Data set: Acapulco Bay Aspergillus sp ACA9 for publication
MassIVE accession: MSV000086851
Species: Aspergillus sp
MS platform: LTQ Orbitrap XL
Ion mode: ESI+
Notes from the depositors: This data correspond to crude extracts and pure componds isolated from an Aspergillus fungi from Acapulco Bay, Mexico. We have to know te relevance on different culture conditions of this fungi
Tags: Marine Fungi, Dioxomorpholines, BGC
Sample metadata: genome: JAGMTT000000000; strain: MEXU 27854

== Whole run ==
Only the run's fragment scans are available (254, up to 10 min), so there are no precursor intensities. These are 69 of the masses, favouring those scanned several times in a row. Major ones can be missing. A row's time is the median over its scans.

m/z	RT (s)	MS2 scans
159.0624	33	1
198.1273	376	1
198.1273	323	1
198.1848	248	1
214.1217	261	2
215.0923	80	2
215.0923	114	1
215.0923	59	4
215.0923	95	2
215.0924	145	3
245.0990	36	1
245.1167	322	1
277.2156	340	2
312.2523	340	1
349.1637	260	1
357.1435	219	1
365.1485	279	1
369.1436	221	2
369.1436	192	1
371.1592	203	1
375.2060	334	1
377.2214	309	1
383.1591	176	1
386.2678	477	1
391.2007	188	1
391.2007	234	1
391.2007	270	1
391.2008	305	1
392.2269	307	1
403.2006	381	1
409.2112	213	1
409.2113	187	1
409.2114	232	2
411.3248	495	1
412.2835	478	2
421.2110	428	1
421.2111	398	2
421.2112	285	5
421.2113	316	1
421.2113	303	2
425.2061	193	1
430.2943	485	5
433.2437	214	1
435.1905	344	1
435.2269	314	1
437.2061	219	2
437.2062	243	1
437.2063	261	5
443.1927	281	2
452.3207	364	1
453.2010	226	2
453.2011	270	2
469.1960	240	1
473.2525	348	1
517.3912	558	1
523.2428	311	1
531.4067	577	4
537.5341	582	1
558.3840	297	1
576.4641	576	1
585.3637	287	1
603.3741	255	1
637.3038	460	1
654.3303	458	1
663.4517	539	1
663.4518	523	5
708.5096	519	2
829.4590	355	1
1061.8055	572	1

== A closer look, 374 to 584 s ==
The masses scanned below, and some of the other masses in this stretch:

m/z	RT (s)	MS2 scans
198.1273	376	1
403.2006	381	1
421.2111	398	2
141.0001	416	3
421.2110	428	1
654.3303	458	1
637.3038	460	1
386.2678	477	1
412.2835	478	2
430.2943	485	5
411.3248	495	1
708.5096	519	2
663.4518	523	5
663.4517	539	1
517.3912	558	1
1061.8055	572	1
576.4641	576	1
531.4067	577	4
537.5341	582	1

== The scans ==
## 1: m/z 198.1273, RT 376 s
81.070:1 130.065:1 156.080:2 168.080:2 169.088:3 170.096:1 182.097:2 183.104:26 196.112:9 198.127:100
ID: Ion C14H16N+, likely [M+H]+ of C14H15N; structure open.
Peak assignments:
  81.070 C6H9+
  130.065 C9H8N+ loss of C5H8
  156.080 C11H10N+ loss of C3H6
  168.080 C12H10N+ loss of C2H6
  170.096 C12H12N+ loss of C2H4
  182.097 C13H12N+ loss of CH4
  198.127 C14H16N+ (precursor)

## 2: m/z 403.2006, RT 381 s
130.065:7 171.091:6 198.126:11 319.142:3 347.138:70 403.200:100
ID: Formula candidates: C25H27N2O3+ 0.48. Losses from the precursor: C4H8 to 347.138. Small ions: 130.065 C9H8N+.

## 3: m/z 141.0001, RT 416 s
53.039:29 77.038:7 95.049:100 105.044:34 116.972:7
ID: Ion formula C6H5O2S+; adduct and structure open. Some main peaks are unassigned, so the spectrum may be mixed.

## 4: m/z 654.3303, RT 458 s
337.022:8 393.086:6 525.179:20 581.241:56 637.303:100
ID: Tentatively CC(C)(C)c1ccc(OP2(=O)OCC3(CO2)COP(=O)(Oc2ccc(C(C)(C)C)cc2C(C)(C)C)OC3)c(C(C)(C)C)c1 (C33H50O8P2, [M+NH4]+).
Structure candidates for C33H50O8P2 [M+NH4]+, most likely first:
  0.63 CC(C)(C)c1ccc(OP2(=O)OCC3(CO2)COP(=O)(Oc2ccc(C(C)(C)C)cc2C(C)(C)C)OC3)c(C(C)(C)C)c1
  0.37 not listed
Peak assignments:
  393.086 C15H23O8P2+
  525.179 C25H35O8P2+
  581.241 C29H43O8P2+ loss of C4H11N
  637.303 C33H51O8P2+ loss of NH3

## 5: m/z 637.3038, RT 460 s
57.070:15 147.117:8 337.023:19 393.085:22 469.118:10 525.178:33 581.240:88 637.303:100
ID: Elutes with scan 4, and the two masses fit one molecule, C33H50O8P2, as [M+NH4]+ there and [M+H]+ here. That would make the ion C33H51O8P2+.
Peak assignments:
  57.070 C4H9+
  147.117 C11H15+
  393.085 C15H23O8P2+
  469.118 C21H27O8P2+
  525.178 C25H35O8P2+
  581.240 C29H43O8P2+ loss of C4H8
  637.303 C33H51O8P2+ (precursor)

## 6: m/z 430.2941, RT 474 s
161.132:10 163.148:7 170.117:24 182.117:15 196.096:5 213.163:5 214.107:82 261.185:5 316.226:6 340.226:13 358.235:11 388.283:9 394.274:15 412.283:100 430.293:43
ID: Level 2: C26H39NO4 | [M+H]+ | CCC(C)c1c(O)c(C(=O)C2C3C(C)CC(C)CC3C=CC2C2(C)OC2C)c(O)n1C Isomers are not excluded.
Peak assignments:
  161.132 C12H17+
  163.148 C12H19+
  170.117 C9H16NO2+
  182.117 C10H16NO2+
  196.096 C10H14NO3+
  213.163 C16H21+
  214.107 C10H16NO4+
  261.185 C17H25O2+
  316.226 C20H30NO2+
  340.226 C22H30NO2+ loss of C4H10O2
  358.235 C22H32NO3+ loss of C4H8O
  388.283 C24H38NO3+ loss of C2H2O
  394.274 C26H36NO2+ loss of 2 H2O
  412.283 C26H38NO3+ loss of H2O
  430.293 C26H40NO4+ (precursor)

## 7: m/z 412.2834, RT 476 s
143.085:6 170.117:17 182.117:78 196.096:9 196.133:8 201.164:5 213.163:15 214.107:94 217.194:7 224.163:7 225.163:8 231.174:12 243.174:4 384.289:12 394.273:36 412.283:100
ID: Ion formula C26H38NO3+; adduct and structure open. Class: Prenol lipids.
Peak assignments:
  143.085 C11H11+
  170.117 C9H16NO2+
  182.117 C10H16NO2+
  196.096 C10H14NO3+
  196.133 C11H18NO2+
  201.164 C15H21+
  213.163 C16H21+
  217.194 C16H25+
  224.163 C13H22NO2+
  225.163 C17H21+
  231.174 C16H23O+
  243.174 C17H23O+
  384.289 C25H38NO2+ loss of CO
  394.273 C26H36NO2+ loss of H2O
  412.283 C26H38NO3+ (precursor)

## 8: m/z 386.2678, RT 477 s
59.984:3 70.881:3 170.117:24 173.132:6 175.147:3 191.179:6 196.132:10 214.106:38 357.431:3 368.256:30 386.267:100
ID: Ion C24H36NO3+, likely [M+H]+ of C24H35NO3; structure open.
Peak assignments:
  170.117 C9H16NO2+
  173.132 C13H17+
  175.147 C13H19+
  191.179 C14H23+
  196.132 C11H18NO2+
  368.256 C24H34NO2+ loss of H2O
  386.267 C24H36NO3+ (precursor)

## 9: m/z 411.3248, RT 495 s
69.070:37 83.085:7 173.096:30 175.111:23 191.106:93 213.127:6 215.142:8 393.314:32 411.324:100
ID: Ion C28H43O2+, likely [M+H]+ of C28H42O2; structure open.
Structure candidates, most likely first:
  0.44 CC(C)C(C)C=CC(C)C1CCC2C3=C(CCC21C)C1(C)CCC(O)CC1=CC3=O as [M+H]+
  0.04 Ergosterol peroxide, CC(C)C(C)C=CC(C)C1CCC2C1(C)CCC1C23C=CC2(CC(O)CCC12C)OO3 as [M+H-H2O]+
  0.52 not listed
Peak assignments:
  69.070 C5H9+
  83.085 C6H11+
  173.096 C12H13O+
  175.111 C12H15O+
  191.106 C12H15O2+
  213.127 C15H17O+
  215.142 C15H19O+
  393.314 C28H41O+ loss of H2O
  411.324 C28H43O2+ (precursor)

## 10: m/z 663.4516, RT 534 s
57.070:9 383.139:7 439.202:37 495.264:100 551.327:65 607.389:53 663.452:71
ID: Tris(2,4-di-tert-butylphenyl)phosphate, C42H63O4P, [M+H]+, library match (level 2). SMILES CC(C)(C)c1ccc(OP(=O)(Oc2ccc(C(C)(C)C)cc2C(C)(C)C)Oc2ccc(C(C)(C)C)cc2C(C)(C)C)c(C(C)(C)C)c1.
Peak assignments:
  383.139 C22H24O4P+
  439.202 C26H32O4P+
  495.264 C30H40O4P+
  551.327 C34H48O4P+
  607.389 C38H56O4P+ loss of C4H8
  663.452 C42H64O4P+ (precursor)

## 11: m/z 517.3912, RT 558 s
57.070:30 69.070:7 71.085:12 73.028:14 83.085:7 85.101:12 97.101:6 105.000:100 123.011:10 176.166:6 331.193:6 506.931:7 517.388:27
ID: Ion C29H57O5S+, likely [M+H]+ of C29H56O5S; structure open. Class: Carboxylic acids and derivatives.
Peak assignments:
  57.070 C4H9+
  69.070 C5H9+
  71.085 C5H11+
  73.028 C3H5O2+
  83.085 C6H11+
  85.101 C6H13+
  97.101 C7H13+
  105.000 C3H5O2S+
  123.011 C3H7O3S+
  331.193 C17H31O4S+
  517.388 C29H57O5S+ (precursor)

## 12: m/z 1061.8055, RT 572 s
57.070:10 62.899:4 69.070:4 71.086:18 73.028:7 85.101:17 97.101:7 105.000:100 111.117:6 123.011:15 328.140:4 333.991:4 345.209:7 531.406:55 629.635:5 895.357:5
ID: Ion formula probably C60H117O10S2+. Class: Carboxylic acids and derivatives.
Peak assignments:
  57.070 C4H9+
  69.070 C5H9+
  71.086 C5H11+
  73.028 C3H5O2+
  85.101 C6H13+
  97.101 C7H13+
  105.000 C3H5O2S+
  111.117 C8H15+
  123.011 C3H7O3S+
  345.209 C18H33O4S+

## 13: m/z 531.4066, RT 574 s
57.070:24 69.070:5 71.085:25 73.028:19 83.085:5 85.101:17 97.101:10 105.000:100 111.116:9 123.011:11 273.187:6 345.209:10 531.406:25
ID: Level 3: C30H58O5S | [M+H]+ | CCCCCCCCCCCCOC(=O)CCSCCC(=O)OCCCCCCC(O)CCCCC or isomer Chain isomers are possible.
Peak assignments:
  71.085 C5H11+
  73.028 C3H5O2+
  83.085 C6H11+
  85.101 C6H13+
  97.101 C7H13+
  105.000 C3H5O2S+
  111.116 C8H15+
  123.011 C3H7O3S+
  273.187 C15H29O2S+
  345.209 C18H33O4S+
  531.406 C30H59O5S+ (precursor)

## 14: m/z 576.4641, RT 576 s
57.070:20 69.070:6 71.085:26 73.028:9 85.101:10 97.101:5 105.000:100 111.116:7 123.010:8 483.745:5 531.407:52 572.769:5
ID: Ion C32H66NO5S+, likely [M+NH4]+ of C32H62O5S; structure open.
Structure candidates for C32H62O5S [M+NH4]+, most likely first:
  0.14 CCCCCCCCCCCCCOC(=O)CC[S+]([O-])CCC(=O)OCCCCCCCCCCCCC (in silico)
  0.03 CCCCCCCCCCCCCCOC(=O)CC[S+]([O-])CCC(=O)OCCCCCCCCCCCC (in silico)
  0.03 CCCCCCCCCCCCOC(=O)CCSCCC(=O)OCCCCCCCCCCCCCCO (in silico)
  0.80 not listed
Peak assignments:
  57.070 C4H9+
  69.070 C5H9+
  71.085 C5H11+
  73.028 C3H5O2+
  85.101 C6H13+
  97.101 C7H13+
  105.000 C3H5O2S+
  111.116 C8H15+
  123.010 C3H7O3S+
  531.407 C30H59O5S+ loss of C2H7N

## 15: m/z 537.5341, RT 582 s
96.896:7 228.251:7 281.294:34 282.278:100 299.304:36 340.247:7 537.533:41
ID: Likely N-[2-(hexadecanoylamino)ethyl]hexadecanamide, CCCCCCCCCCCCCCCC(=O)NCCNC(=O)CCCCCCCCCCCCCCC or a close isomer (C34H68N2O2, [M+H]+). Class: Fatty Acyls.
Peak assignments:
  281.294 C18H37N2+
  282.278 C18H36NO+
  299.304 C18H39N2O+
  537.533 C34H69N2O2+ (precursor)

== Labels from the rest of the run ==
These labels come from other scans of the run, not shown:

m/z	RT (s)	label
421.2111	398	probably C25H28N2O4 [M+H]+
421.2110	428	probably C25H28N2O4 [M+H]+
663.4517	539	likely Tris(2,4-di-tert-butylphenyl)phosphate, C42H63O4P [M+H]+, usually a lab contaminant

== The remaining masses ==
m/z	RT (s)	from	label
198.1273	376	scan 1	probably C14H15N [M+H]+
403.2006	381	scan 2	unassigned
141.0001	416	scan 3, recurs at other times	probably C6H5O2S+ (the spectrum may be mixed) (perhaps background, or a peak's tail)
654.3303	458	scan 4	tentatively CC(C)(C)c1ccc(OP2(=O)OCC3(CO2)COP(=O)(Oc2ccc(C(C)(C)C)cc2C(C)(C)C)OC3)c(C(C)(C)C)c1, C33H50O8P2 [M+NH4]+, usually a lab contaminant
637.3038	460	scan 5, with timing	probably [M+H]+ of the molecule that gives 654.3303 (C33H50O8P2), usually a lab contaminant
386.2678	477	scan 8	probably C24H35NO3 [M+H]+
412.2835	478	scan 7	C26H38NO3+
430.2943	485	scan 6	putatively CCC(C)c1c(O)c(C(=O)C2C3C(C)CC(C)CC3C=CC2C2(C)OC2C)c(O)n1C, C26H39NO4 [M+H]+
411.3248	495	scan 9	probably C28H42O2 [M+H]+
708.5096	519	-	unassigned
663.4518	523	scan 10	putatively Tris(2,4-di-tert-butylphenyl)phosphate, C42H63O4P [M+H]+, usually a lab contaminant
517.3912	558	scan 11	probably C29H56O5S [M+H]+
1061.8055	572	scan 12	tentatively C60H117O10S2+
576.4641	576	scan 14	probably C32H62O5S [M+NH4]+
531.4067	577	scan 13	tentatively CCCCCCCCCCCCOC(=O)CCSCCC(=O)OCCCCCCC(O)CCCCC or an isomer, C30H58O5S [M+H]+, usually a lab contaminant
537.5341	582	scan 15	likely N-[2-(hexadecanoylamino)ethyl]hexadecanamide or an isomer, C34H68N2O2 [M+H]+, usually a lab contaminant

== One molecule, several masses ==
- At 458 s, 2 masses probably come from one molecule, tentatively CC(C)(C)c1ccc(OP2(=O)OCC3(CO2)COP(=O)(Oc2ccc(C(C)(C)C)cc2C(C)(C)C)OC3)c(C(C)(C)C)c1 (C33H50O8P2), usually a lab contaminant: 654.3303 [M+NH4]+ and 637.3038 [M+H]+.